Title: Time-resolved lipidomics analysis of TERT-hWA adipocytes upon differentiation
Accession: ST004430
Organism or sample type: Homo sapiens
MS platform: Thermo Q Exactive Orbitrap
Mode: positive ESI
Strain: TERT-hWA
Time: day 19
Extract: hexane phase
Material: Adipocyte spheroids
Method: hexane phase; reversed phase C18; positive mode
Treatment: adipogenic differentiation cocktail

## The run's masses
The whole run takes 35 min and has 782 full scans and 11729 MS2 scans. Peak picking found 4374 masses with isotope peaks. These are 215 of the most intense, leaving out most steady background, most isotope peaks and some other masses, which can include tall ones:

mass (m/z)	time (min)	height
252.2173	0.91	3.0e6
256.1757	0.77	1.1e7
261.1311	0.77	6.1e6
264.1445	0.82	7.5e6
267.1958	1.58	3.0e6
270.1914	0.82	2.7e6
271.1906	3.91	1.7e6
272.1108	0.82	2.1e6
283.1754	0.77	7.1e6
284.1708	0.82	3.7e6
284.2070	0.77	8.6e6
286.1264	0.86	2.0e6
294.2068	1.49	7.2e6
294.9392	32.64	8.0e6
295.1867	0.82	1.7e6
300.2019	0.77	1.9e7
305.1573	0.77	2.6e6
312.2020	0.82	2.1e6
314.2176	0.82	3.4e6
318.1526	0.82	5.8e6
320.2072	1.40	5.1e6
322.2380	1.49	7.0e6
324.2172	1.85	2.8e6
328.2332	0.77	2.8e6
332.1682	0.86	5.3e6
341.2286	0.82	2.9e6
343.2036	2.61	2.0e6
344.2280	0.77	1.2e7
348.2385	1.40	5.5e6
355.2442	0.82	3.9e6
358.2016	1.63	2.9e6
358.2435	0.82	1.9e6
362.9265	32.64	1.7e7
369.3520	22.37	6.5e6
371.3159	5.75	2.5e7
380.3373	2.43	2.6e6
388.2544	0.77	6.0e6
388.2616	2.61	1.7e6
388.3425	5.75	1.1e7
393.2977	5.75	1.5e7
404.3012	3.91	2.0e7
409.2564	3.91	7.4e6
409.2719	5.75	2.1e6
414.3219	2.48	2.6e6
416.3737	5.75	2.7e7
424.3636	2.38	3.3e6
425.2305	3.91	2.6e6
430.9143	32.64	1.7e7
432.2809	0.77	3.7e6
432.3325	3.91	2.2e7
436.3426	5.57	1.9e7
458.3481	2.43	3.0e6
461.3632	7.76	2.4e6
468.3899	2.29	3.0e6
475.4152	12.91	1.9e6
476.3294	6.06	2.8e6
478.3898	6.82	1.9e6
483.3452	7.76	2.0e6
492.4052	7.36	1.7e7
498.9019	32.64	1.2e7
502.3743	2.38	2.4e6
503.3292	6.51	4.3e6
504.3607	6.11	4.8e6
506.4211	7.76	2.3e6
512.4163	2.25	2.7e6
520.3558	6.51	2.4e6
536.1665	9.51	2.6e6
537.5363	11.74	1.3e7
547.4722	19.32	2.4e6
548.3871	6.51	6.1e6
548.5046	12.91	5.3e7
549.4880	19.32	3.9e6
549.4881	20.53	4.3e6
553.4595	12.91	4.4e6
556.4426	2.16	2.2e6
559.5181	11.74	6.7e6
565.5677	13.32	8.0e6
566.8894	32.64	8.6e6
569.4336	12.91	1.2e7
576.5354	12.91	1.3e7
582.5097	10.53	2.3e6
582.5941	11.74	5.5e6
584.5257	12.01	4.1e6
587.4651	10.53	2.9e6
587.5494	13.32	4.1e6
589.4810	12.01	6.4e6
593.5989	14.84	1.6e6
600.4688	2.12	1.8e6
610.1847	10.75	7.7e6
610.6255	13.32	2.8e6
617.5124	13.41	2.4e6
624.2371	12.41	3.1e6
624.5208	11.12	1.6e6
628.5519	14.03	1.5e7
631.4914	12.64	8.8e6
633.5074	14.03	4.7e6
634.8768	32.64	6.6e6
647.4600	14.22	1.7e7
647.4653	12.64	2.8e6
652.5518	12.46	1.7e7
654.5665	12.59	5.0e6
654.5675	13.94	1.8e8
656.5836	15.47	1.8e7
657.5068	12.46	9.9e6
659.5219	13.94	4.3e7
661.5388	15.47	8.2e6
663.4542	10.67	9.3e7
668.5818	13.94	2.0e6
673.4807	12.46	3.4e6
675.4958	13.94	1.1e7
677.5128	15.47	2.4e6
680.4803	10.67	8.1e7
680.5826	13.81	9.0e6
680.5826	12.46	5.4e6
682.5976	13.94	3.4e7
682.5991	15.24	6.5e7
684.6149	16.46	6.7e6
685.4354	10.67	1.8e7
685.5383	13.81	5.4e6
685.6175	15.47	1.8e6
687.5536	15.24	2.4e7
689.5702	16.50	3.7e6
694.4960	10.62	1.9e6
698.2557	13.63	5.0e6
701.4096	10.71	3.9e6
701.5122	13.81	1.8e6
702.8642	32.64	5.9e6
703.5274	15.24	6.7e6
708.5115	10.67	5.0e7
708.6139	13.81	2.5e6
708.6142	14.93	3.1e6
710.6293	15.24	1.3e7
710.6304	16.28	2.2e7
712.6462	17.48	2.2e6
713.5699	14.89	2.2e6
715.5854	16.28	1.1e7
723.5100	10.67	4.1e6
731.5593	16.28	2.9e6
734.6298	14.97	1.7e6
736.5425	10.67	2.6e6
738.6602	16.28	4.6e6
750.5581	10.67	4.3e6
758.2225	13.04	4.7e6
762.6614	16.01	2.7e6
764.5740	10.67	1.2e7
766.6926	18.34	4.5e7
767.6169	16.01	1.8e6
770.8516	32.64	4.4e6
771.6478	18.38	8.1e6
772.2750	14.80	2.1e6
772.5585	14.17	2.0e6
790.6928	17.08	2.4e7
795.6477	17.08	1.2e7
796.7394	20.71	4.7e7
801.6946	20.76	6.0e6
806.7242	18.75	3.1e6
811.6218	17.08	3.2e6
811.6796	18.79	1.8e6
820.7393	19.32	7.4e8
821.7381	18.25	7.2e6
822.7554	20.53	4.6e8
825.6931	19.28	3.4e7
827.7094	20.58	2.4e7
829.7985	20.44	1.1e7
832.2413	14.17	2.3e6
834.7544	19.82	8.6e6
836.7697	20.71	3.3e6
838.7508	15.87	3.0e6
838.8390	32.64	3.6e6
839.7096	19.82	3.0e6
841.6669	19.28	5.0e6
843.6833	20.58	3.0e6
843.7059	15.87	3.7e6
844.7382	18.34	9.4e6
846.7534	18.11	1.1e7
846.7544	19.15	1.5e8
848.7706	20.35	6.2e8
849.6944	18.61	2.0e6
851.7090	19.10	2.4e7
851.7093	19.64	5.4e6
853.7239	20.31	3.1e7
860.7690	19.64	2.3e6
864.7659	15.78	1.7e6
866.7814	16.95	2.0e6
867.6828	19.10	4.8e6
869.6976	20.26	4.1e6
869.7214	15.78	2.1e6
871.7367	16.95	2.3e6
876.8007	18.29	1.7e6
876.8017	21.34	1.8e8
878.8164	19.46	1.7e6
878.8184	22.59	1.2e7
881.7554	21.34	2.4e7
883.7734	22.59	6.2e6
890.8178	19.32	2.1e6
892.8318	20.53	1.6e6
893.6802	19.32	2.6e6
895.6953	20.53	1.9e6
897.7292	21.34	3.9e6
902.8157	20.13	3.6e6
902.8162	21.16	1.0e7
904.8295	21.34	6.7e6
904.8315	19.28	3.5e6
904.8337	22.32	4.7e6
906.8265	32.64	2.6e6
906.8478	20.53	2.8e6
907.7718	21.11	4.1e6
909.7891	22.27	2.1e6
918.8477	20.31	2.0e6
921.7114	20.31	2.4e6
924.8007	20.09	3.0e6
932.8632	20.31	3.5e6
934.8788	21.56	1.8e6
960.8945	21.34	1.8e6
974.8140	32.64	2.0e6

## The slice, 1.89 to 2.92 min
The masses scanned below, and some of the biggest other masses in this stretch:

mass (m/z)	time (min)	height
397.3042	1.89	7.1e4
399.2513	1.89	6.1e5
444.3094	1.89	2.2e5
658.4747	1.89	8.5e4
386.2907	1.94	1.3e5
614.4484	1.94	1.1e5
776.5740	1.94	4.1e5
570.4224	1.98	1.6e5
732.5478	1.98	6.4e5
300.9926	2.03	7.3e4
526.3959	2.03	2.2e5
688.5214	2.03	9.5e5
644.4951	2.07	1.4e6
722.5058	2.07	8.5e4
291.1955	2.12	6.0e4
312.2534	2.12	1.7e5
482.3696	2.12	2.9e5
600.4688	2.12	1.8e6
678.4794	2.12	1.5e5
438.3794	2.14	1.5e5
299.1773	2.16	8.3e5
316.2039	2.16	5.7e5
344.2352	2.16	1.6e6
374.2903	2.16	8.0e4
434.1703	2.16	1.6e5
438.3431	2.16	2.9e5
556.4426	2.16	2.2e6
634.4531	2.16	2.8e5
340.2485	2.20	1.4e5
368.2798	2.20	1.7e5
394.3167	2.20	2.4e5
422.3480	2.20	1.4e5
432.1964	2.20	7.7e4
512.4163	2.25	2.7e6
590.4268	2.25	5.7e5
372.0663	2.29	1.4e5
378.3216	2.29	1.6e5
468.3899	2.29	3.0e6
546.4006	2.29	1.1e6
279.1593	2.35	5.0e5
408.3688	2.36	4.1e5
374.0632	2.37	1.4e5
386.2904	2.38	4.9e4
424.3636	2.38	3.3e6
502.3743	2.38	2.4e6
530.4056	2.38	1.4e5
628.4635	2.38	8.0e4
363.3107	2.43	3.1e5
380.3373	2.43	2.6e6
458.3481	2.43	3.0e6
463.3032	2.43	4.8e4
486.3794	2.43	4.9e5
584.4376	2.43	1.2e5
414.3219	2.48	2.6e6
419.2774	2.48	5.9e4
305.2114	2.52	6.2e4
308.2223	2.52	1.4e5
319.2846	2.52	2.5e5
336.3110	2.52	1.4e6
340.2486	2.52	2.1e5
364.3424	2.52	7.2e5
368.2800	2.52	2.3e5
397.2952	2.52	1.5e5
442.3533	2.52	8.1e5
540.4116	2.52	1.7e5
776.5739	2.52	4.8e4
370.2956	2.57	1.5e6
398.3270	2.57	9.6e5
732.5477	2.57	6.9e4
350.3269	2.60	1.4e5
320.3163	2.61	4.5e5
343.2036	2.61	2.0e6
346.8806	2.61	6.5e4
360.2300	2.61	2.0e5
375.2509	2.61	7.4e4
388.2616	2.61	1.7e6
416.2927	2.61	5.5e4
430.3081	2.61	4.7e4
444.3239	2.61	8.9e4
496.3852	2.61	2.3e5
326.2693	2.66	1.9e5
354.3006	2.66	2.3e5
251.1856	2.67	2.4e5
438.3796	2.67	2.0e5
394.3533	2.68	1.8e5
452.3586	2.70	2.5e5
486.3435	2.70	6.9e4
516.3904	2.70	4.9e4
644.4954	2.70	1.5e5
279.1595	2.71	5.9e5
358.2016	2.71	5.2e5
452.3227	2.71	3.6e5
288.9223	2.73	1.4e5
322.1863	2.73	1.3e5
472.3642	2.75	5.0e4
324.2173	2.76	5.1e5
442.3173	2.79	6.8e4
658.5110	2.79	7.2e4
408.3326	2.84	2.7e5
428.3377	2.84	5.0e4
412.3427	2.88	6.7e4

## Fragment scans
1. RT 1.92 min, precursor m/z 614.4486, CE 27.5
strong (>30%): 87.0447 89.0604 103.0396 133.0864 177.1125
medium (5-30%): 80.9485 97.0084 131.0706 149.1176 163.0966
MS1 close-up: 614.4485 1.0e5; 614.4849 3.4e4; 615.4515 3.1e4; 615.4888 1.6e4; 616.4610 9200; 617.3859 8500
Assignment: Ion C30H64NO11+, likely [M+NH4]+ of C30H60O11; structure open. Class: Carboxylic acids and derivatives.
Assigned peaks: m/z 177.1125 C8H17O4+; m/z 163.0966 C7H15O4+; m/z 149.1176 C7H17O3+; m/z 133.0864 C6H13O3+; m/z 131.0706 C6H11O3+; m/z 103.0396 C4H7O3+; m/z 89.0604 C4H9O2+; m/z 87.0447 C4H7O2+
Candidates for C30H60O11 [M+NH4]+, with the chance of each: CCCCCCCCCCCCOCCOCCOCCOCCOCCOCCOCCOCCOCC(=O)O, p=0.10; CCCCCCCCOCCOCCOCCOCCOCCOCCOCCOCCOCC(=O)OC(C)(C)C, p=0.08; other, p=0.82

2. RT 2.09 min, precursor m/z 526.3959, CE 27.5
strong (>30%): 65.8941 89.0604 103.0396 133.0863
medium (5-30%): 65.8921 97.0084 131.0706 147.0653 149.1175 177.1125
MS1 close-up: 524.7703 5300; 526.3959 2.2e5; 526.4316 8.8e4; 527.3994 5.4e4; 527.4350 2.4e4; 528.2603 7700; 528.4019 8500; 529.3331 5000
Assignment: Ion C26H56NO9+, likely [M+NH4]+ of C26H52O9; structure open. Class: Carboxylic acids and derivatives.
Assigned peaks: m/z 177.1125 C8H17O4+; m/z 149.1175 C7H17O3+; m/z 147.0653 C6H11O4+; m/z 133.0863 C6H13O3+; m/z 131.0706 C6H11O3+; m/z 103.0396 C4H7O3+; m/z 89.0604 C4H9O2+
Candidates for C26H52O9 [M+NH4]+, with the chance of each: CCCCCCCCCCCCOCCOCCOCCOCCOCCOCCOCC(=O)O, p=0.17; CCCCCCCCOCCOCCOCCOCCOCCOCCOCC(=O)OC(C)(C)C, p=0.06; CCCCCCCCCCCCOC(=O)COCCOCCOCCOCCOCCOCCO (in silico), p=0.04; other, p=0.73

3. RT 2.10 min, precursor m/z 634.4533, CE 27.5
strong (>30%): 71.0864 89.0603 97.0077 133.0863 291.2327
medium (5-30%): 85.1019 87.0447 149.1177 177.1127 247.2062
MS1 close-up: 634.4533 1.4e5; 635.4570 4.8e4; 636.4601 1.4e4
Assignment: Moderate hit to Nonoxynol-9, CCCCCCCCCc1ccc(OCCOCCOCCOCCOCCOCCOCCOCCOCCO)cc1; C33H60O10 as [M+NH4]+. The formula is firmer than the structure. Class: Benzenoids / Phenol ethers.
Assigned peaks: m/z 291.2327 C19H31O2+; m/z 247.2062 C17H27O+; m/z 177.1127 C8H17O4+; m/z 133.0863 C6H13O3+; m/z 89.0603 C4H9O2+; m/z 87.0447 C4H7O2+; m/z 85.1019 C6H13+; m/z 71.0864 C5H11+

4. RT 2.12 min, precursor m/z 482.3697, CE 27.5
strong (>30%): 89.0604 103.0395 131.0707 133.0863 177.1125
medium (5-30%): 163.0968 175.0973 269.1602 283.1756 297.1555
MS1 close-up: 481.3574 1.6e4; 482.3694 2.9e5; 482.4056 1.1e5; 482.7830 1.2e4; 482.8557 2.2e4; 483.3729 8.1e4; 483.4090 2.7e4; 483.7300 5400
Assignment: Ion C24H52NO8+, likely [M+NH4]+ of C24H48O8; structure open. Class: Carboxylic acids and derivatives.
Assigned peaks: m/z 297.1555 C12H25O8+; m/z 283.1756 C12H27O7+; m/z 269.1602 C11H25O7+; m/z 177.1125 C8H17O4+; m/z 175.0973 C8H15O4+; m/z 163.0968 C7H15O4+; m/z 133.0863 C6H13O3+; m/z 131.0707 C6H11O3+; m/z 103.0395 C4H7O3+; m/z 89.0604 C4H9O2+

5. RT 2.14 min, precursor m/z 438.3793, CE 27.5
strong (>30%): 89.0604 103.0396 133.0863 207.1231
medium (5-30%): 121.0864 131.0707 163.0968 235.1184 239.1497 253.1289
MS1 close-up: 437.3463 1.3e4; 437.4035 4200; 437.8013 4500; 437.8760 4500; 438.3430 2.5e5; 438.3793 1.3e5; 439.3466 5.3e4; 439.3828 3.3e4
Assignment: Ion C23H52NO6+, likely [M+NH4]+ of C23H48O6; structure open. Class: Organooxygen compounds.
Assigned peaks: m/z 239.1497 C10H23O6+; m/z 207.1231 C9H19O5+; m/z 163.0968 C7H15O4+; m/z 131.0707 C6H11O3+; m/z 121.0864 C5H13O3+; m/z 103.0396 C4H7O3+
Candidates for C23H48O6 [M+NH4]+, with the chance of each: 2-[2-[2-[2-(2-tridecoxyethoxy)ethoxy]ethoxy]ethoxy]ethanol, CCCCCCCCCCCCCOCCOCCOCCOCCOCCO, p=0.49; other, p=0.51

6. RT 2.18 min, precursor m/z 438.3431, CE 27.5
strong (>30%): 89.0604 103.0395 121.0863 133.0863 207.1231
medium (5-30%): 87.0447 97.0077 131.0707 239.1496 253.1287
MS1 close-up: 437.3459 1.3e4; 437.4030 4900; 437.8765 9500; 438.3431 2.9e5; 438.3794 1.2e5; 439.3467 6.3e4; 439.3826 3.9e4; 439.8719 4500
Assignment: Ion C22H48NO7+, likely [M+NH4]+ of C22H44O7; structure open. Class: Carboxylic acids and derivatives.
Assigned peaks: m/z 253.1287 C10H21O7+; m/z 239.1496 C10H23O6+; m/z 207.1231 C9H19O5+; m/z 133.0863 C6H13O3+; m/z 131.0707 C6H11O3+; m/z 121.0863 C5H13O3+; m/z 103.0395 C4H7O3+; m/z 89.0604 C4H9O2+; m/z 87.0447 C4H7O2+
Candidates for C22H44O7 [M+NH4]+, with the chance of each: 3,6,9,12,15-Pentaoxaheptacosanoicacid, CCCCCCCCCCCCOCCOCCOCCOCCOCC(=O)O, p=0.15; CCCCCCCCCCCCOC(=O)COCCOCCOCCOCCO (in silico), p=0.04; other, p=0.81

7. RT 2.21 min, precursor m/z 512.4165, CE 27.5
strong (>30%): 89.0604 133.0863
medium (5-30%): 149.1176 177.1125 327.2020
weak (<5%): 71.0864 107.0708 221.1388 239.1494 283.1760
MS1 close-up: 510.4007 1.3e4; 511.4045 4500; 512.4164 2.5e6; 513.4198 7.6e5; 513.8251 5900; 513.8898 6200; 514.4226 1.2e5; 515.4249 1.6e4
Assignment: Ion C26H58NO8+, likely [M+NH4]+ of C26H54O8; structure open. Class: Organooxygen compounds.
Assigned peaks: m/z 327.2020 C14H31O8+; m/z 239.1494 C10H23O6+; m/z 177.1125 C8H17O4+; m/z 149.1176 C7H17O3+; m/z 133.0863 C6H13O3+; m/z 107.0708 C4H11O3+; m/z 89.0604 C4H9O2+
Candidates for C26H54O8 [M+NH4]+, with the chance of each: Dodecylheptaglycol, CCCCCCCCCCCCOCCOCCOCCOCCOCCOCCOCCO, p=0.32; CCCCCCCCCCC(C)OCCOCCOCCOCCOCCOCCOCCO (in silico), p=0.04; other, p=0.64

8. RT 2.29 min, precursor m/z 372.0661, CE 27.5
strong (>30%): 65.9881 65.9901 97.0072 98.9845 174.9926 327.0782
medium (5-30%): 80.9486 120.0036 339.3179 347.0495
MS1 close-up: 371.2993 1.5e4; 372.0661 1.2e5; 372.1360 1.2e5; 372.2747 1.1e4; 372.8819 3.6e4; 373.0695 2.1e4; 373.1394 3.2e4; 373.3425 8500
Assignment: Likely inorganic or metal-containing ion. A better scan would help confirm this. The spectrum may be mixed.

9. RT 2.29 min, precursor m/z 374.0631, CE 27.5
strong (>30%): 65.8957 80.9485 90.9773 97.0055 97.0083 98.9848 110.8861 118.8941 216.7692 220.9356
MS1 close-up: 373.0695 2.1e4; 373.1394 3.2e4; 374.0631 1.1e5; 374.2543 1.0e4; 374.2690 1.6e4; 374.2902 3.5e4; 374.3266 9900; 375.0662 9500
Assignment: Likely inorganic or metal-containing ion.

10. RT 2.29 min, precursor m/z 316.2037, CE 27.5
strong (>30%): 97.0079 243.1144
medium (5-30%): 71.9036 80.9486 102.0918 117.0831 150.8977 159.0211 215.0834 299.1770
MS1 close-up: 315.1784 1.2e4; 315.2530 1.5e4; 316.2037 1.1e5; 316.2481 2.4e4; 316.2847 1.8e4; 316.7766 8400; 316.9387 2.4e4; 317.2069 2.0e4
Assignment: Ion formula probably C16H31NO3P+. Another ion of the same compound would help confirm this.

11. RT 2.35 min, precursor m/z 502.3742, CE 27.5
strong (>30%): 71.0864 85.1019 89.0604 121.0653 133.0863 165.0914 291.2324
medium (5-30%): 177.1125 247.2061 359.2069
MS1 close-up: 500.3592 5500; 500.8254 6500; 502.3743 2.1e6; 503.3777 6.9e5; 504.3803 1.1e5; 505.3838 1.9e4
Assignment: The ion is C27H52NO7+. Class: Benzene and substituted derivatives.
Assigned peaks: m/z 359.2069 C18H31O7+; m/z 247.2061 C17H27O+; m/z 165.0914 C10H13O2+; m/z 121.0653 C8H9O+; m/z 85.1019 C6H13+; m/z 71.0864 C5H11+

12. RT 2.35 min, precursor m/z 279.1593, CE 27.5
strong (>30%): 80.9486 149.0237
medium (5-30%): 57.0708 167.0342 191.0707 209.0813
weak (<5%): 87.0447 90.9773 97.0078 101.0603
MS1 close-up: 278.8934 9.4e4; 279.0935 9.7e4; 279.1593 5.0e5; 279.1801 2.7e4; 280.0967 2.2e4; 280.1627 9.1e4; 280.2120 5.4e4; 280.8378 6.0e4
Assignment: Ion C16H23O4+, likely [M+H]+ of C16H22O4; structure open. Class: Benzene and substituted derivatives.
Assigned peaks: m/z 209.0813 C11H13O4+ (C5H10 lost); m/z 191.0707 C11H11O3+ (C5H12O lost); m/z 167.0342 C8H7O4+; m/z 149.0237 C8H5O3+; m/z 57.0708 C4H9+
Candidates for C16H22O4 [M+H]+, with the chance of each: 2-O-pentan-2-yl 1-O-propyl benzene-1,2-dicarboxylate, CCCOC(=O)c1ccccc1C(=O)OC(C)CCC, p=0.06; Dibutyl phthalate, CCCCOC(=O)c1ccccc1C(=O)OCCCC, p=0.04; Diisobutyl phthalate, CC(C)COC(=O)c1ccccc1C(=O)OCC(C)C, p=0.03; other, p=0.87

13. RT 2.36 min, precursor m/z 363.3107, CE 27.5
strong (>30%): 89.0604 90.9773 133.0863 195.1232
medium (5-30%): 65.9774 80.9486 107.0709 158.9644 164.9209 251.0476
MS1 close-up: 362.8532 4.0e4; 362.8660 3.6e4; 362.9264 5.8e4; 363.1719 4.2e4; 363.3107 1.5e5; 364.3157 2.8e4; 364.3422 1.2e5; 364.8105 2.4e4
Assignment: Ion C20H43O5+, likely [M+H]+ of C20H42O5; structure open. Class: Organooxygen compounds.
Assigned peaks: m/z 195.1232 C8H19O5+; m/z 107.0709 C4H11O3+

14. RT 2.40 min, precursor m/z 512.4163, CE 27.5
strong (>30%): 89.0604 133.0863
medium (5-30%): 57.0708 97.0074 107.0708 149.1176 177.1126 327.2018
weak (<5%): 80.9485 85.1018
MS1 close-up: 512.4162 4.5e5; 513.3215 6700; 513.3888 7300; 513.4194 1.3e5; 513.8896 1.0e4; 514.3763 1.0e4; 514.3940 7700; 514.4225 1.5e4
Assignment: Ion C26H58NO8+, likely [M+NH4]+ of C26H54O8; structure open. Class: Organooxygen compounds.
Assigned peaks: m/z 327.2018 C14H31O8+; m/z 177.1126 C8H17O4+; m/z 149.1176 C7H17O3+; m/z 133.0863 C6H13O3+; m/z 107.0708 C4H11O3+; m/z 89.0604 C4H9O2+; m/z 57.0708 C4H9+
Candidates for C26H54O8 [M+NH4]+, with the chance of each: Dodecylheptaglycol, CCCCCCCCCCCCOCCOCCOCCOCCOCCOCCOCCO, p=0.32; CCCCCCCCCCC(C)OCCOCCOCCOCCOCCOCCOCCO (in silico), p=0.04; other, p=0.64

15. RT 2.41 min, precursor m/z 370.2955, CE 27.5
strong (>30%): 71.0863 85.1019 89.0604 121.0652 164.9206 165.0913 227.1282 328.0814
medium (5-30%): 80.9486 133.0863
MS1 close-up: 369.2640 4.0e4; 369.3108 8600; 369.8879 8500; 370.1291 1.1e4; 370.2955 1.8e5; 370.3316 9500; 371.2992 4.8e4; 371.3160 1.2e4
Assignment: Ion C21H40NO4+, likely [M+NH4]+ of C21H36O4; structure open.
Assigned peaks: m/z 227.1282 C12H19O4+; m/z 165.0913 C10H13O2+; m/z 121.0652 C8H9O+; m/z 85.1019 C6H13+; m/z 71.0863 C5H11+

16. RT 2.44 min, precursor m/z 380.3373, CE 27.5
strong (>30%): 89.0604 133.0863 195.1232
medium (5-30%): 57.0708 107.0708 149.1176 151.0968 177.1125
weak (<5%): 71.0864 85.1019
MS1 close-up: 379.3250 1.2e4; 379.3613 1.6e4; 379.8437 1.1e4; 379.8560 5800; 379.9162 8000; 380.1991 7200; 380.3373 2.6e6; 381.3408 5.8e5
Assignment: Appears at about the same time as scan 13, and the two masses fit one molecule, C20H42O5, as [M+H]+ there and [M+NH4]+ here. [M+NH4]+ of C20H42O5; a weak lead is 3,6,9,12-Tetraoxatetracosan-1-ol, CCCCCCCCCCCCOCCOCCOCCOCCO or something close to it. Class: Organooxygen compounds.
Assigned peaks: m/z 195.1232 C8H19O5+; m/z 151.0968 C6H15O4+; m/z 149.1176 C7H17O3+; m/z 107.0708 C4H11O3+; m/z 71.0864 C5H11+; m/z 57.0708 C4H9+

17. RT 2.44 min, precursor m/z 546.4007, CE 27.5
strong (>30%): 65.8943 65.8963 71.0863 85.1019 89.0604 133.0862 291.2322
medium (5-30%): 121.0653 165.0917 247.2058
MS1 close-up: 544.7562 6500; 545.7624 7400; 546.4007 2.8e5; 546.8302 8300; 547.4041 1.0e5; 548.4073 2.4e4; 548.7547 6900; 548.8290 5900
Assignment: Ion C29H56NO8+, likely [M+NH4]+ of C29H52O8; structure open. Class: Phenol ethers.
Assigned peaks: m/z 291.2322 C19H31O2+; m/z 247.2058 C17H27O+; m/z 165.0917 C10H13O2+; m/z 121.0653 C8H9O+; m/z 85.1019 C6H13+; m/z 71.0863 C5H11+
Candidates for C29H52O8 [M+NH4]+, with the chance of each: CCCCCCCCCc1ccc(OCCOCCOCCOCCOCCOCCOCCO)cc1, p=0.49; CCCCCCC(C)(C)c1ccc(OCCOCCOCCOCCOCCOCCOCCO)cc1, p=0.06; CCC(C)CCC(CC)c1ccc(OCCOCCOCCOCCOCCOCCOCCO)cc1, p=0.05; CC(C)CCCCCCc1ccc(OCCOCCOCCOCCOCCOCCOCCO)cc1, p=0.03; other, p=0.37

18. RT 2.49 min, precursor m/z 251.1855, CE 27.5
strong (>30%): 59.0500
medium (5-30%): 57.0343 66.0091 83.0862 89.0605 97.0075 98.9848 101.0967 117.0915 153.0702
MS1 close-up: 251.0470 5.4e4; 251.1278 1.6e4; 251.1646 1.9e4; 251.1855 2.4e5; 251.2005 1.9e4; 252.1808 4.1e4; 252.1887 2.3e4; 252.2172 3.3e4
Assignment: Ion C12H27O5+, likely [M+H]+ of C12H26O5; structure open. Class: Organooxygen compounds.
Assigned peaks: m/z 117.0915 C6H13O2+; m/z 101.0967 C6H13O+; m/z 89.0605 C4H9O2+; m/z 83.0862 C6H11+; m/z 59.0500 C3H7O+; m/z 57.0343 C3H5O+
Candidates for C12H26O5 [M+H]+, with the chance of each: Tetrapropylene glycol, CC(O)COC(C)COC(C)COC(C)CO, p=0.31; 1-[2-[2-(2-hydroxypropoxy)propoxy]propoxy]propan-2-ol, CC(O)COCC(C)OCC(C)OCC(C)O, p=0.06; 3-[3-[3-(3-hydroxypropoxy)propoxy]propoxy]propan-1-ol, OCCCOCCCOCCCOCCCO, p=0.05; CC(O)COC(C)COCC(C)OCC(C)O, p=0.03; other, p=0.55

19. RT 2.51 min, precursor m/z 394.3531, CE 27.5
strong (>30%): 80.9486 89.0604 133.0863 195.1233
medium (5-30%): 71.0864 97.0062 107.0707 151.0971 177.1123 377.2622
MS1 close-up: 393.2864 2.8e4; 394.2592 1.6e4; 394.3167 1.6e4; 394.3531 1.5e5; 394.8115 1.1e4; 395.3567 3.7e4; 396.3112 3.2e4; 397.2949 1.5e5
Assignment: Ion C21H48NO5+, likely [M+NH4]+ of C21H44O5; structure open. Class: Organooxygen compounds.
Assigned peaks: m/z 195.1233 C8H19O5+; m/z 151.0971 C6H15O4+; m/z 107.0707 C4H11O3+; m/z 71.0864 C5H11+
Candidates for C21H44O5 [M+NH4]+, with the chance of each: 2-[2-[2-(2-tridecoxyethoxy)ethoxy]ethoxy]ethanol, CCCCCCCCCCCCCOCCOCCOCCOCCO, p=0.23; CCCCCCCCCCCC(C)OCCOCCOCCOCCO (in silico), p=0.04; other, p=0.73

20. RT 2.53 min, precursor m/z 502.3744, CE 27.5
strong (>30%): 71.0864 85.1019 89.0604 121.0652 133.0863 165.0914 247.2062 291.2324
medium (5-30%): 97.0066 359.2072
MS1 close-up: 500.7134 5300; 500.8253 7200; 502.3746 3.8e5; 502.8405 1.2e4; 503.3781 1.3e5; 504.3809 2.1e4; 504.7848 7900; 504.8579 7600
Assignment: [M+NH4]+ of C27H48O7; a weak lead is CCCCCCCCCc1ccc(OCCOCCOCCOCCOCCOCCO)cc1 or something close to it. Class: Phenol ethers.
Assigned peaks: m/z 359.2072 C18H31O7+; m/z 247.2062 C17H27O+; m/z 165.0914 C10H13O2+; m/z 121.0652 C8H9O+; m/z 85.1019 C6H13+; m/z 71.0864 C5H11+
Candidates for C27H48O7 [M+NH4]+, with the chance of each: CCCCCCCCCc1ccc(OCCOCCOCCOCCOCCOCCO)cc1, p=0.41; CCCCCCC(C)(C)c1ccc(OCCOCCOCCOCCOCCOCCO)cc1, p=0.15; CCCCCCCCCc1ccccc1OCCOCCOCCOCCOCCOCCO, p=0.05; other, p=0.39

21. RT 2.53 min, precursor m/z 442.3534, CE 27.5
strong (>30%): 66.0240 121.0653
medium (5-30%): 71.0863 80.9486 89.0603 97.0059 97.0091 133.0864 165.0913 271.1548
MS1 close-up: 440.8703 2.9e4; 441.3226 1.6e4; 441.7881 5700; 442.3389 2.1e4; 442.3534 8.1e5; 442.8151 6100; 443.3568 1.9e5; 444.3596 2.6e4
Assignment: Ion C25H48NO5+, likely [M+NH4]+ of C25H44O5; structure open. Some main peaks are unassigned, so the spectrum may be mixed.

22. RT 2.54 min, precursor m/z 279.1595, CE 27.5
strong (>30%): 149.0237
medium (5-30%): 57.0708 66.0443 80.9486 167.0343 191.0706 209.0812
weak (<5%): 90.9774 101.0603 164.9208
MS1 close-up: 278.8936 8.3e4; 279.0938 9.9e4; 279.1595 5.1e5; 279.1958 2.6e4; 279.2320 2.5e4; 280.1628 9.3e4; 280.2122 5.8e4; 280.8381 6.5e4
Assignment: Ion C16H23O4+, likely [M+H]+ of C16H22O4; structure open. Class: Benzene and substituted derivatives.
Assigned peaks: m/z 209.0812 C11H13O4+ (C5H10 lost); m/z 191.0706 C11H11O3+ (C5H12O lost); m/z 167.0343 C8H7O4+; m/z 149.0237 C8H5O3+; m/z 57.0708 C4H9+
Candidates for C16H22O4 [M+H]+, with the chance of each: 2-O-pentan-2-yl 1-O-propyl benzene-1,2-dicarboxylate, CCCOC(=O)c1ccccc1C(=O)OC(C)CCC, p=0.06; Dibutyl phthalate, CCCCOC(=O)c1ccccc1C(=O)OCCCC, p=0.04; Diisobutyl phthalate, CC(C)COC(=O)c1ccccc1C(=O)OCC(C)C, p=0.03; other, p=0.87

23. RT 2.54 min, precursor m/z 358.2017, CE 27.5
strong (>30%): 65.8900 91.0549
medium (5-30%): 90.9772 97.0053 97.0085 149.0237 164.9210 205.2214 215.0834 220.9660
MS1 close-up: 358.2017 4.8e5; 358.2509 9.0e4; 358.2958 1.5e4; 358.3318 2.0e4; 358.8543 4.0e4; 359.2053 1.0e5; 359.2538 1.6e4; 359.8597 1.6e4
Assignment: Ion formula probably C21H28NO4+. A better scan would help confirm this. Some main peaks are unassigned, so the spectrum may be mixed.

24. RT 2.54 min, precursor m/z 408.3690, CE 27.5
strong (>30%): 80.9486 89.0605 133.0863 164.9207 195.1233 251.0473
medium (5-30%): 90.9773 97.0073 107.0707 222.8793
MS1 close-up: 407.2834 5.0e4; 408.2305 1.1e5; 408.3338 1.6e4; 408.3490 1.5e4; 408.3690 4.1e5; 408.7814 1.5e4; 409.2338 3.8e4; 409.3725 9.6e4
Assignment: Ion formula probably C22H50NO5+.
Assigned peaks: m/z 195.1233 C8H19O5+; m/z 107.0707 C4H11O3+
Candidates for C22H46O5 [M+NH4]+, with the chance of each: 2-[2-[2-(2-tetradecoxyethoxy)ethoxy]ethoxy]ethanol, CCCCCCCCCCCCCCOCCOCCOCCOCCO, p=0.39; CCCCCCCCCCCCC(C)OCCOCCOCCOCCO (in silico), p=0.03; other, p=0.58

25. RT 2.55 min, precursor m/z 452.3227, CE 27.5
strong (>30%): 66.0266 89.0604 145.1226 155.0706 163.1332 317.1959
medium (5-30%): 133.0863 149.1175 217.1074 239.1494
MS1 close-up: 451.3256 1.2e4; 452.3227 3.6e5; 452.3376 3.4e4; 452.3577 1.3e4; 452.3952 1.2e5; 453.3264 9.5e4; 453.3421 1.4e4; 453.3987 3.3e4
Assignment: Likely Bis[2-(2-butoxyethoxy)ethyl] hexandioate, CCCCOCCOCCOC(=O)CCCCC(=O)OCCOCCOCCCC (C22H42O8, [M+NH4]+).
Assigned peaks: m/z 239.1494 C10H23O6+; m/z 217.1074 C10H17O5+; m/z 163.1332 C8H19O3+ (*OCCOCCOCCCC); m/z 155.0706 C8H11O3+; m/z 149.1175 C7H17O3+; m/z 145.1226 C8H17O2+ (*CCOCCOCCCC); m/z 133.0863 C6H13O3+; m/z 89.0604 C4H9O2+
Candidates for C22H42O8 [M+NH4]+, with the chance of each: Bis[2-(2-butoxyethoxy)ethyl] hexandioate, CCCCOCCOCCOC(=O)CCCCC(=O)OCCOCCOCCCC, p=0.71; other, p=0.29

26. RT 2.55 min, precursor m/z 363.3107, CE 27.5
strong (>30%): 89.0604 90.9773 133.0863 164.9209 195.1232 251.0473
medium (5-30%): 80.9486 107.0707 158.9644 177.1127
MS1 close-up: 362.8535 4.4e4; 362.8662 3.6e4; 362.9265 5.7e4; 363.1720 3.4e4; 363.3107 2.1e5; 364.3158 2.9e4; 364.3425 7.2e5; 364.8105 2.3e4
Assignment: Elutes with scan 16, and the two masses fit one molecule, C20H42O5, as [M+NH4]+ there and [M+H]+ here. The ion is then C20H43O5+.
Assigned peaks: m/z 195.1232 C8H19O5+; m/z 107.0707 C4H11O3+

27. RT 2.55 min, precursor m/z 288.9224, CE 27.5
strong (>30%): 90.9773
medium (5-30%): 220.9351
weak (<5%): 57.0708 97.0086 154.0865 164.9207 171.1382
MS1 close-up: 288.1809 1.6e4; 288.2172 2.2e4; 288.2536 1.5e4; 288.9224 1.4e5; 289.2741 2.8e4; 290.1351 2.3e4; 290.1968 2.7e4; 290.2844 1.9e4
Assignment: Likely inorganic or metal-containing ion. A better scan would help confirm this.

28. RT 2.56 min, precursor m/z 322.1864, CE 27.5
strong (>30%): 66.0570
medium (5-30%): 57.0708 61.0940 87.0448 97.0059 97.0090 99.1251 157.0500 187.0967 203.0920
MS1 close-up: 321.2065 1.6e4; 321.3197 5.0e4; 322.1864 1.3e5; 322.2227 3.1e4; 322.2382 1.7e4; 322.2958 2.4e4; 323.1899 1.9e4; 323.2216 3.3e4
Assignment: Ion formula probably C14H28NO7+. This spectrum alone may not be enough to confirm it. Some main peaks are unassigned, so the spectrum may be mixed.

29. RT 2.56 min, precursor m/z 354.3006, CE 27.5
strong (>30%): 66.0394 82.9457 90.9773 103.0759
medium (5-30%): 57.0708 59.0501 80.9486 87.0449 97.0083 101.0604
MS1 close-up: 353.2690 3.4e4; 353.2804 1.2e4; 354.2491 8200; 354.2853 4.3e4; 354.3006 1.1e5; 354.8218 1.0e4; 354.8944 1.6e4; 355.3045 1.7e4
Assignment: Ion formula probably C21H40NO3+. This spectrum alone may not be enough to confirm it. Some main peaks are unassigned, so the spectrum may be mixed.

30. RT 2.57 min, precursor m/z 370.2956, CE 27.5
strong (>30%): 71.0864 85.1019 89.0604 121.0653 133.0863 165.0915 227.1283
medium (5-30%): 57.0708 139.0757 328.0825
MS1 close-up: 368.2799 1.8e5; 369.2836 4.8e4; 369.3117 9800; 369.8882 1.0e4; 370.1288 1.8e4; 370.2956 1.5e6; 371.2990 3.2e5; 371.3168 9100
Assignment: Ion C21H40NO4+, likely [M+NH4]+ of C21H36O4; structure open.
Assigned peaks: m/z 227.1283 C12H19O4+; m/z 165.0915 C10H13O2+; m/z 139.0757 C8H11O2+; m/z 121.0653 C8H9O+; m/z 85.1019 C6H13+; m/z 71.0864 C5H11+; m/z 57.0708 C4H9+

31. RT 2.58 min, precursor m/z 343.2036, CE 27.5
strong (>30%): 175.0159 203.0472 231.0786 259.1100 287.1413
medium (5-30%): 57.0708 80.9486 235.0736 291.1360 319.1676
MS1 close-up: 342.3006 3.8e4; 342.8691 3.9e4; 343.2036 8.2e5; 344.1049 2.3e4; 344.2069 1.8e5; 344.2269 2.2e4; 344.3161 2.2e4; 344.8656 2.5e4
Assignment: Ion C18H32O4P+, likely [M+H]+ of C18H31O4P; structure open.
Assigned peaks: m/z 287.1413 C14H24O4P+ (C4H8 lost); m/z 259.1100 C12H20O4P+ (C6H12 lost); m/z 231.0786 C10H16O4P+; m/z 203.0472 C8H12O4P+; m/z 175.0159 C6H8O4P+; m/z 57.0708 C4H9+
Candidates for C18H31O4P [M+H]+, with the chance of each: (2,4-ditert-butylphenyl) diethyl phosphate, CCOP(=O)(OCC)Oc1ccc(C(C)(C)C)cc1C(C)(C)C, p=0.33; 2,6-ditert-butyl-4-diethoxyphosphorylphenol, CCOP(=O)(OCC)c1cc(C(C)(C)C)c(O)c(C(C)(C)C)c1, p=0.13; other, p=0.54

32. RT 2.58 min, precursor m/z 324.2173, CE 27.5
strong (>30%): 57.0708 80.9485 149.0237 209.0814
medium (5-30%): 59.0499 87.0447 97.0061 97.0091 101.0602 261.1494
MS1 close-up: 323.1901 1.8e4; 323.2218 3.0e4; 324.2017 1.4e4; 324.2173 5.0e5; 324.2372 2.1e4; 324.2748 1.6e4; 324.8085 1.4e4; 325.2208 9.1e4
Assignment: The ion is C18H30NO4+.
Assigned peaks: m/z 261.1494 C16H21O3+; m/z 209.0814 C11H13O4+; m/z 149.0237 C8H5O3+; m/z 101.0602 C5H9O2+; m/z 87.0447 C4H7O2+; m/z 59.0499 C3H7O+; m/z 57.0708 C4H9+
Candidates for C18H26O4 [M+NH4]+, with the chance of each: 2-O-heptyl 1-O-propyl benzene-1,2-dicarboxylate, CCCCCCCOC(=O)c1ccccc1C(=O)OCCC, p=0.11; 4-O-heptyl 1-O-propyl benzene-1,4-dicarboxylate, CCCCCCCOC(=O)c1ccc(C(=O)OCCC)cc1, p=0.05; CCCOC(=O)c1ccccc1C(=O)OC(C(C)C)C(C)C, p=0.04; other, p=0.80

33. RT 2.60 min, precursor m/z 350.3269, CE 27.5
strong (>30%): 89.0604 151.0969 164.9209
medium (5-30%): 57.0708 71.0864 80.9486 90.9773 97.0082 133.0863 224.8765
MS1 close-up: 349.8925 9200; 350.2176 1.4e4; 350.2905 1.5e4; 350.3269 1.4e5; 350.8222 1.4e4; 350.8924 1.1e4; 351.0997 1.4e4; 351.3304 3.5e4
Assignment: Ion C19H44NO4+, likely [M+NH4]+ of C19H40O4; structure open. Class: Organooxygen compounds.
Assigned peaks: m/z 151.0969 C6H15O4+; m/z 71.0864 C5H11+; m/z 57.0708 C4H9+
Candidates for C19H40O4 [M+NH4]+, with the chance of each: 2-[2-(2-tridecoxyethoxy)ethoxy]ethanol, CCCCCCCCCCCCCOCCOCCOCCO, p=0.49; 2-[2-(2-tridecan-2-yloxyethoxy)ethoxy]ethanol, CCCCCCCCCCCC(C)OCCOCCOCCO, p=0.05; other, p=0.46

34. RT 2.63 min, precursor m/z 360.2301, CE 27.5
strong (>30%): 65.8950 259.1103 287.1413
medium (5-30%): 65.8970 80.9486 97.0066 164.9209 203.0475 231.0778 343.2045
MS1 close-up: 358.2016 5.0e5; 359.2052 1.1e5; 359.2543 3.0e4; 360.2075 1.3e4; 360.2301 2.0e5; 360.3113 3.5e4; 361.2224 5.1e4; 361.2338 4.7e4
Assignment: Comes out with scan 31, and the two masses fit one molecule, C18H31O4P, as [M+H]+ there and [M+NH4]+ here. That would make the ion C18H35NO4P+.
Assigned peaks: m/z 343.2045 C18H32O4P+ (NH3 lost); m/z 287.1413 C14H24O4P+ (C4H11N lost); m/z 259.1103 C12H20O4P+; m/z 203.0475 C8H12O4P+

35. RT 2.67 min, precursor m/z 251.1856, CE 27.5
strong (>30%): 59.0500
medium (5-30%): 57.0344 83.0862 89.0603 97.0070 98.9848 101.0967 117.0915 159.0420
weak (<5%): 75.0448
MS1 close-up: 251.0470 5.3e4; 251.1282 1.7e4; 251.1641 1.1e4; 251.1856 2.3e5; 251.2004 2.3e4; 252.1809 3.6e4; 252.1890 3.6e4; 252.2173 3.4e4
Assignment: Ion C12H27O5+, likely [M+H]+ of C12H26O5; structure open. Class: Organooxygen compounds.
Assigned peaks: m/z 117.0915 C6H13O2+; m/z 101.0967 C6H13O+; m/z 89.0603 C4H9O2+; m/z 83.0862 C6H11+; m/z 75.0448 C3H7O2+; m/z 59.0500 C3H7O+; m/z 57.0344 C3H5O+
Candidates for C12H26O5 [M+H]+, with the chance of each: Tetrapropylene glycol, CC(O)COC(C)COC(C)COC(C)CO, p=0.31; 1-[2-[2-(2-hydroxypropoxy)propoxy]propoxy]propan-2-ol, CC(O)COCC(C)OCC(C)OCC(C)O, p=0.06; 3-[3-[3-(3-hydroxypropoxy)propoxy]propoxy]propan-1-ol, OCCCOCCCOCCCOCCCO, p=0.05; CC(O)COC(C)COCC(C)OCC(C)O, p=0.03; other, p=0.55

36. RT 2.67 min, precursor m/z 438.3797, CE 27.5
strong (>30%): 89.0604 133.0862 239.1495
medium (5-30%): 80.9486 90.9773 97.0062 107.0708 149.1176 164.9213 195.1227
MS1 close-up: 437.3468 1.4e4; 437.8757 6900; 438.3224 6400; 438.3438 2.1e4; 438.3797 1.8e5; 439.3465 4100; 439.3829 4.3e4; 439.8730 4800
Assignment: Ion C23H52NO6+, likely [M+NH4]+ of C23H48O6; structure open. Class: Organooxygen compounds.
Assigned peaks: m/z 239.1495 C10H23O6+; m/z 195.1227 C8H19O5+; m/z 149.1176 C7H17O3+; m/z 107.0708 C4H11O3+

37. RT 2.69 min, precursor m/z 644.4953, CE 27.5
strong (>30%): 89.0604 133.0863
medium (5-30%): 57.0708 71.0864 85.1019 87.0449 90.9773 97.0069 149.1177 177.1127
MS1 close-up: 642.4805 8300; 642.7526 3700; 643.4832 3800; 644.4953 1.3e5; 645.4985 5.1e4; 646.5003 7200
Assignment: Ion C32H70NO11+, likely [M+NH4]+ of C32H66O11; structure open. Class: Organooxygen compounds.
Assigned peaks: m/z 177.1127 C8H17O4+; m/z 149.1177 C7H17O3+; m/z 133.0863 C6H13O3+; m/z 89.0604 C4H9O2+; m/z 87.0449 C4H7O2+; m/z 85.1019 C6H13+; m/z 71.0864 C5H11+; m/z 57.0708 C4H9+
Candidates for C32H66O11 [M+NH4]+, with the chance of each: CCCCCCCCCCCCOCCOCCOCCOCCOCCOCCOCCOCCOCCOCCO, p=0.53; other, p=0.47

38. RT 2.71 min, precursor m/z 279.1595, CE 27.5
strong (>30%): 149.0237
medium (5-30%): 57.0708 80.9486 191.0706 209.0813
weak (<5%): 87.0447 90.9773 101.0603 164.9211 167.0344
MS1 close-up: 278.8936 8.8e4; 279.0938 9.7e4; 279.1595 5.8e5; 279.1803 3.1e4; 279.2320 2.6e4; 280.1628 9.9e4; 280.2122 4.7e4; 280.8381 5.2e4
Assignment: Ion C16H23O4+, likely [M+H]+ of C16H22O4; structure open. Class: Benzene and substituted derivatives.
Assigned peaks: m/z 209.0813 C11H13O4+ (C5H10 lost); m/z 191.0706 C11H11O3+ (C5H12O lost); m/z 167.0344 C8H7O4+; m/z 149.0237 C8H5O3+; m/z 57.0708 C4H9+
Candidates for C16H22O4 [M+H]+, with the chance of each: 2-O-pentan-2-yl 1-O-propyl benzene-1,2-dicarboxylate, CCCOC(=O)c1ccccc1C(=O)OC(C)CCC, p=0.06; Dibutyl phthalate, CCCCOC(=O)c1ccccc1C(=O)OCCCC, p=0.04; Diisobutyl phthalate, CC(C)COC(=O)c1ccccc1C(=O)OCC(C)C, p=0.03; other, p=0.87

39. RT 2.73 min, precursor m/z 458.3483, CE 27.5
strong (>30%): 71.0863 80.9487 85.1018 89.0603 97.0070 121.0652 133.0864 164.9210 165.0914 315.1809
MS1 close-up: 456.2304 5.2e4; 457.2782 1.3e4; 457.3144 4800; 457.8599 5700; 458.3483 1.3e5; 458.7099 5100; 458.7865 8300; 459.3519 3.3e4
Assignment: Ion C25H48NO6+, likely [M+NH4]+ of C25H44O6; structure open.
Assigned peaks: m/z 315.1809 C16H27O6+; m/z 165.0914 C10H13O2+; m/z 121.0652 C8H9O+; m/z 85.1018 C6H13+; m/z 71.0863 C5H11+
Candidates for C25H44O6 [M+NH4]+, with the chance of each: CCCCCCC(C)(C)c1ccc(OCCOCCOCCOCCOCCO)cc1, p=0.15; CCCCCCCCCc1ccc(OCCOCCOCCOCCOCCO)cc1, p=0.07; other, p=0.78

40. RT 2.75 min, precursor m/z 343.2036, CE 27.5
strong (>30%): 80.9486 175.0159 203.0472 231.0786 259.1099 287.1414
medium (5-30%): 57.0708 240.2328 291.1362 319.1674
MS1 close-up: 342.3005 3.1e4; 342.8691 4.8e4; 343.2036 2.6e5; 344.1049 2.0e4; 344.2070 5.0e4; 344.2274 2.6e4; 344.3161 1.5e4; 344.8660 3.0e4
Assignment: Ion C18H32O4P+, likely [M+H]+ of C18H31O4P; structure open.
Assigned peaks: m/z 287.1414 C14H24O4P+ (C4H8 lost); m/z 259.1099 C12H20O4P+ (C6H12 lost); m/z 231.0786 C10H16O4P+; m/z 203.0472 C8H12O4P+; m/z 175.0159 C6H8O4P+; m/z 57.0708 C4H9+
Candidates for C18H31O4P [M+H]+, with the chance of each: (2,4-ditert-butylphenyl) diethyl phosphate, CCOP(=O)(OCC)Oc1ccc(C(C)(C)C)cc1C(C)(C)C, p=0.33; 2,6-ditert-butyl-4-diethoxyphosphorylphenol, CCOP(=O)(OCC)c1cc(C(C)(C)C)c(O)c(C(C)(C)C)c1, p=0.13; other, p=0.54

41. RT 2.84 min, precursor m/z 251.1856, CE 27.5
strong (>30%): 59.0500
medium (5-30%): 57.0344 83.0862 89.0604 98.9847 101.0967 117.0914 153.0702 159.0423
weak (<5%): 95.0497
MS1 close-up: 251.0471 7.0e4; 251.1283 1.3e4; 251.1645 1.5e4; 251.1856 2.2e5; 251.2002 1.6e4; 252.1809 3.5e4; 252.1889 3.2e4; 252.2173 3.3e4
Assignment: Ion C12H27O5+, likely [M+H]+ of C12H26O5; structure open. Class: Organooxygen compounds.
Assigned peaks: m/z 117.0914 C6H13O2+; m/z 101.0967 C6H13O+; m/z 95.0497 C6H7O+; m/z 89.0604 C4H9O2+; m/z 83.0862 C6H11+; m/z 59.0500 C3H7O+; m/z 57.0344 C3H5O+
Candidates for C12H26O5 [M+H]+, with the chance of each: Tetrapropylene glycol, CC(O)COC(C)COC(C)COC(C)CO, p=0.31; 1-[2-[2-(2-hydroxypropoxy)propoxy]propoxy]propan-2-ol, CC(O)COCC(C)OCC(C)OCC(C)O, p=0.06; 3-[3-[3-(3-hydroxypropoxy)propoxy]propoxy]propan-1-ol, OCCCOCCCOCCCOCCCO, p=0.05; CC(O)COC(C)COCC(C)OCC(C)O, p=0.03; other, p=0.55

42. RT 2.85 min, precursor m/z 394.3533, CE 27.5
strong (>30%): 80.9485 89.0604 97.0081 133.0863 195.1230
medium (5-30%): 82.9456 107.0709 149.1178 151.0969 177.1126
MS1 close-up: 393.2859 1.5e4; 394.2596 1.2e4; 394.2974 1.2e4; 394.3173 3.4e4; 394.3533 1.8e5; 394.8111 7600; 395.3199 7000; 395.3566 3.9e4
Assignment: Ion C21H48NO5+, likely [M+NH4]+ of C21H44O5; structure open. Class: Organooxygen compounds.
Assigned peaks: m/z 195.1230 C8H19O5+; m/z 151.0969 C6H15O4+; m/z 149.1178 C7H17O3+; m/z 107.0709 C4H11O3+
Candidates for C21H44O5 [M+NH4]+, with the chance of each: 2-[2-[2-(2-tridecoxyethoxy)ethoxy]ethoxy]ethanol, CCCCCCCCCCCCCOCCOCCOCCOCCO, p=0.23; CCCCCCCCCCCC(C)OCCOCCOCCOCCO (in silico), p=0.04; other, p=0.73

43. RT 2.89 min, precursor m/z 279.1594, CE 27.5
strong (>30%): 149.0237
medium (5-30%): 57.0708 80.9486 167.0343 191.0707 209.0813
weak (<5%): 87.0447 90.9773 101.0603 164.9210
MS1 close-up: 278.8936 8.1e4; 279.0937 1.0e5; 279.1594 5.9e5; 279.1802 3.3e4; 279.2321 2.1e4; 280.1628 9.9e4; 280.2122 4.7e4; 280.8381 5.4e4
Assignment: Ion C16H23O4+, likely [M+H]+ of C16H22O4; structure open. Class: Benzene and substituted derivatives.
Assigned peaks: m/z 209.0813 C11H13O4+ (C5H10 lost); m/z 191.0707 C11H11O3+ (C5H12O lost); m/z 167.0343 C8H7O4+; m/z 149.0237 C8H5O3+; m/z 57.0708 C4H9+
Candidates for C16H22O4 [M+H]+, with the chance of each: 2-O-pentan-2-yl 1-O-propyl benzene-1,2-dicarboxylate, CCCOC(=O)c1ccccc1C(=O)OC(C)CCC, p=0.06; Dibutyl phthalate, CCCCOC(=O)c1ccccc1C(=O)OCCCC, p=0.04; Diisobutyl phthalate, CC(C)COC(=O)c1ccccc1C(=O)OCC(C)C, p=0.03; other, p=0.87

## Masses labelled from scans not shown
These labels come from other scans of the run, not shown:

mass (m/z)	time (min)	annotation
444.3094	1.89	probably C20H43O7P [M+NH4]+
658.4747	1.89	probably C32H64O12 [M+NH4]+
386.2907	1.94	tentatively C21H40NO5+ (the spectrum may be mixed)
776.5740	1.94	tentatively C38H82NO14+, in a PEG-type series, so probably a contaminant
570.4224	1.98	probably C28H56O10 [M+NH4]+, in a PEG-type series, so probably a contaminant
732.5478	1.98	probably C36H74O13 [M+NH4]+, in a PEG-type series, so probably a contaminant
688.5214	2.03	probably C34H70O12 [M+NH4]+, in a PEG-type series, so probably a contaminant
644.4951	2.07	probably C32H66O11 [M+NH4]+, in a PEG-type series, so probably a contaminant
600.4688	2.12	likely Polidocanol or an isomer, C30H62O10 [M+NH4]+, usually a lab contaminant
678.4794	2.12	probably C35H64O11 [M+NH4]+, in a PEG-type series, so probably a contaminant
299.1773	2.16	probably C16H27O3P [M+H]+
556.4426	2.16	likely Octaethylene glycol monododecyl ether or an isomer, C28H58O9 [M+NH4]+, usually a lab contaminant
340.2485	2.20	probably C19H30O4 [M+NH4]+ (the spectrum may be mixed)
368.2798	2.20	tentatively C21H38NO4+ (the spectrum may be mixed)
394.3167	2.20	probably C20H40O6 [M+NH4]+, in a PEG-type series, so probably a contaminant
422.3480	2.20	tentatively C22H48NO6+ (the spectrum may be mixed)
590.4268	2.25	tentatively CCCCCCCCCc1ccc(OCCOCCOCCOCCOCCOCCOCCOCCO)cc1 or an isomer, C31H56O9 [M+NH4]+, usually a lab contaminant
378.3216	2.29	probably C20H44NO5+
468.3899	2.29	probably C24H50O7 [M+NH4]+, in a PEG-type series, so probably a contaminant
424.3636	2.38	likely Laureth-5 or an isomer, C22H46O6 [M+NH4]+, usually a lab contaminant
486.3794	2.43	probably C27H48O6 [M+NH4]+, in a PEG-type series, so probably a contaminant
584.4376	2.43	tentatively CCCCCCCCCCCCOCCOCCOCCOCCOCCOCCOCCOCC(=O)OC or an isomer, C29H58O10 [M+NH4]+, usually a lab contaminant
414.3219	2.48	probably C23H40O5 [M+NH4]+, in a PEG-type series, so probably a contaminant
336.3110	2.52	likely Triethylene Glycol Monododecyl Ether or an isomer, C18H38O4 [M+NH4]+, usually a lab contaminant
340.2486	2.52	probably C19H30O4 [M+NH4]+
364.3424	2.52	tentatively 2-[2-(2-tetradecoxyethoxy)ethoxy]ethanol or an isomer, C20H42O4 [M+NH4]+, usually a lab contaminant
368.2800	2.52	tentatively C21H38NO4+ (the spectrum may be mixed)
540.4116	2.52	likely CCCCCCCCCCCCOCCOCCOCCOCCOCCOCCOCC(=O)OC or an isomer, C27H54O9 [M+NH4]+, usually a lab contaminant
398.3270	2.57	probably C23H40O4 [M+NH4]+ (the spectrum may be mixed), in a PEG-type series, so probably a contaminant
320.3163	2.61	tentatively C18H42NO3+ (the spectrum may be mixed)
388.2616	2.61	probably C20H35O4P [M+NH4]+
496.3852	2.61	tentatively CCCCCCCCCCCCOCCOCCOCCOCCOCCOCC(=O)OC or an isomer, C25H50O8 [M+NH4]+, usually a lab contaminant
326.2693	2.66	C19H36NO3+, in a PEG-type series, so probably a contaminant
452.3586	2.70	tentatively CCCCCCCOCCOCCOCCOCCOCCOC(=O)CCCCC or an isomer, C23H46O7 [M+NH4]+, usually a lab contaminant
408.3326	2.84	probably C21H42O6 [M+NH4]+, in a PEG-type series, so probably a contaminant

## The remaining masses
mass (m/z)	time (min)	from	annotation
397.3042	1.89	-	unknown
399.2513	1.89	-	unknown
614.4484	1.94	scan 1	probably C30H60O11 [M+NH4]+, in a PEG-type series, so probably a contaminant
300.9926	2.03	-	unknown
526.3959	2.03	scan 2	probably C26H52O9 [M+NH4]+, in a PEG-type series, so probably a contaminant
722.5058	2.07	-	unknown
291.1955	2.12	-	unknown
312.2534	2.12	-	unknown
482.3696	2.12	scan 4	probably C24H48O8 [M+NH4]+, in a PEG-type series, so probably a contaminant
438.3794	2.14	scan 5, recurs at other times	probably C23H48O6 [M+NH4]+ (perhaps background, or a peak's tail)
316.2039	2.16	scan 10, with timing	probably [M+NH4]+ of the molecule that gives 299.1773 (C16H27O3P)
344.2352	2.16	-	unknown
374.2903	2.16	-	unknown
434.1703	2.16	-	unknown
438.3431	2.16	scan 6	probably C22H44O7 [M+NH4]+, in a PEG-type series, so probably a contaminant
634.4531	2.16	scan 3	tentatively Nonoxynol-9 or an isomer, C33H60O10 [M+NH4]+, usually a lab contaminant
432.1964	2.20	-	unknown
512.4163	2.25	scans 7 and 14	probably C26H54O8 [M+NH4]+, in a PEG-type series, so probably a contaminant
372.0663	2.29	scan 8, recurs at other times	probably an inorganic or metal-containing ion (perhaps background, or a peak's tail)
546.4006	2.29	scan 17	probably C29H52O8 [M+NH4]+, in a PEG-type series, so probably a contaminant
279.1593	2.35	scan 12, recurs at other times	probably C16H22O4 [M+H]+ (perhaps background, or a peak's tail)
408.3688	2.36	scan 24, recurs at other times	tentatively C22H50NO5+ (perhaps background, or a peak's tail)
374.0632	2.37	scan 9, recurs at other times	probably an inorganic or metal-containing ion (perhaps background, or a peak's tail)
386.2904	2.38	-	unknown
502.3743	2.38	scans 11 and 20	tentatively CCCCCCCCCc1ccc(OCCOCCOCCOCCOCCOCCO)cc1 or an isomer, C27H48O7 [M+NH4]+, usually a lab contaminant
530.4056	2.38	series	likely a PEG-type polymer or detergent, one of a series with steps of C2H4O
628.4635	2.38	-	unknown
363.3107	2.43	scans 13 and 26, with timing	probably [M+H]+ of the molecule that gives 380.3373 (tentatively 3,6,9,12-Tetraoxatetracosan-1-ol or an isomer), usually a lab contaminant
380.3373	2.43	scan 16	tentatively 3,6,9,12-Tetraoxatetracosan-1-ol or an isomer, C20H42O5 [M+NH4]+, usually a lab contaminant
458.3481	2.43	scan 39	probably C25H44O6 [M+NH4]+, in a PEG-type series, so probably a contaminant
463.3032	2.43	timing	probably [M+Na]+ of the molecule that gives 458.3481 (C25H44O6), in a PEG-type series, so probably a contaminant
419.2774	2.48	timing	probably [M+Na]+ of the molecule that gives 414.3219 (C23H40O5), in a PEG-type series, so probably a contaminant
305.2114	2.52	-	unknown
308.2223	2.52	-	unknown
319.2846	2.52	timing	probably [M+H]+ of the molecule that gives 336.3110 (likely Triethylene Glycol Monododecyl Ether or an isomer), usually a lab contaminant
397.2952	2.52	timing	probably [M+H]+ of the molecule that gives 414.3219 (C23H40O5), in a PEG-type series, so probably a contaminant
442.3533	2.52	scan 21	probably C25H44O5 [M+NH4]+ (the spectrum may be mixed), in a PEG-type series, so probably a contaminant
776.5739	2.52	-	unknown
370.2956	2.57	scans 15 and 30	probably C21H36O4 [M+NH4]+, in a PEG-type series, so probably a contaminant
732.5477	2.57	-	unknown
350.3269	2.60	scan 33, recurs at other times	probably C19H40O4 [M+NH4]+ (perhaps background, or a peak's tail)
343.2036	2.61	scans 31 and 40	probably C18H31O4P [M+H]+
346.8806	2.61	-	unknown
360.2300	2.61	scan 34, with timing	probably [M+NH4]+ of the molecule that gives 343.2036 (C18H31O4P)
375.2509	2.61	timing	probably [M+Na]+ of the molecule that gives 370.2956 (C21H36O4), in a PEG-type series, so probably a contaminant
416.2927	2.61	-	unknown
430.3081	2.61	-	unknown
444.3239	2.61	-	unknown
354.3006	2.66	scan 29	tentatively C21H40NO3+ (the spectrum may be mixed), in a PEG-type series, so probably a contaminant
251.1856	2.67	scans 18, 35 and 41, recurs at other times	probably C12H26O5 [M+H]+ (perhaps background, or a peak's tail)
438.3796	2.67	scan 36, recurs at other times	probably C23H48O6 [M+NH4]+ (perhaps background, or a peak's tail)
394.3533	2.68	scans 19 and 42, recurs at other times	probably C21H44O5 [M+NH4]+ (perhaps background, or a peak's tail)
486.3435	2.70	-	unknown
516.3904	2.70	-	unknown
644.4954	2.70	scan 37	probably C32H66O11 [M+NH4]+, in a PEG-type series, so probably a contaminant
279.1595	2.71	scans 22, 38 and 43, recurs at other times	probably C16H22O4 [M+H]+ (perhaps background, or a peak's tail)
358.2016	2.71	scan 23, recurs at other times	tentatively C21H28NO4+ (the spectrum may be mixed) (perhaps background, or a peak's tail)
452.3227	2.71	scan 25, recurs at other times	likely Bis[2-(2-butoxyethoxy)ethyl] hexandioate, C22H42O8 [M+NH4]+, usually a lab contaminant (perhaps background, or a peak's tail)
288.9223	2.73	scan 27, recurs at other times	probably an inorganic or metal-containing ion (perhaps background, or a peak's tail)
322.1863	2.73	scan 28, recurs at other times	tentatively C14H28NO7+ (the spectrum may be mixed) (perhaps background, or a peak's tail)
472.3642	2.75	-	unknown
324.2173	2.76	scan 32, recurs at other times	C18H30NO4+ (perhaps background, or a peak's tail)
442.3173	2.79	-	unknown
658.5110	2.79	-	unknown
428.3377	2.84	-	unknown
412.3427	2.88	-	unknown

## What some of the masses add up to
- At 2.16 min, 2 masses probably come from one molecule, C16H27O3P: 299.1773 [M+H]+ and 316.2039 [M+NH4]+.
- At 2.43 min, 2 masses probably come from one molecule, tentatively 3,6,9,12-Tetraoxatetracosan-1-ol or an isomer (C20H42O5), usually a lab contaminant: 380.3373 [M+NH4]+ and 363.3107 [M+H]+.
- At 2.43 min, 2 masses probably come from one molecule, C25H44O6, in a PEG-type series, so probably a contaminant: 458.3481 [M+NH4]+ and 463.3032 [M+Na]+.
- At 2.48 min, 3 masses probably come from one molecule, C23H40O5, in a PEG-type series, so probably a contaminant: 414.3219 [M+NH4]+, 397.2952 [M+H]+ and 419.2774 [M+Na]+.
- At 2.52 min, 2 masses probably come from one molecule, likely Triethylene Glycol Monododecyl Ether or an isomer (C18H38O4), usually a lab contaminant: 336.3110 [M+NH4]+ and 319.2846 [M+H]+.
- At 2.57 min, 2 masses probably come from one molecule, C21H36O4, in a PEG-type series, so probably a contaminant: 370.2956 [M+NH4]+ and 375.2509 [M+Na]+.
- At 2.61 min, 2 masses probably come from one molecule, C18H31O4P: 343.2036 [M+H]+ and 360.2300 [M+NH4]+.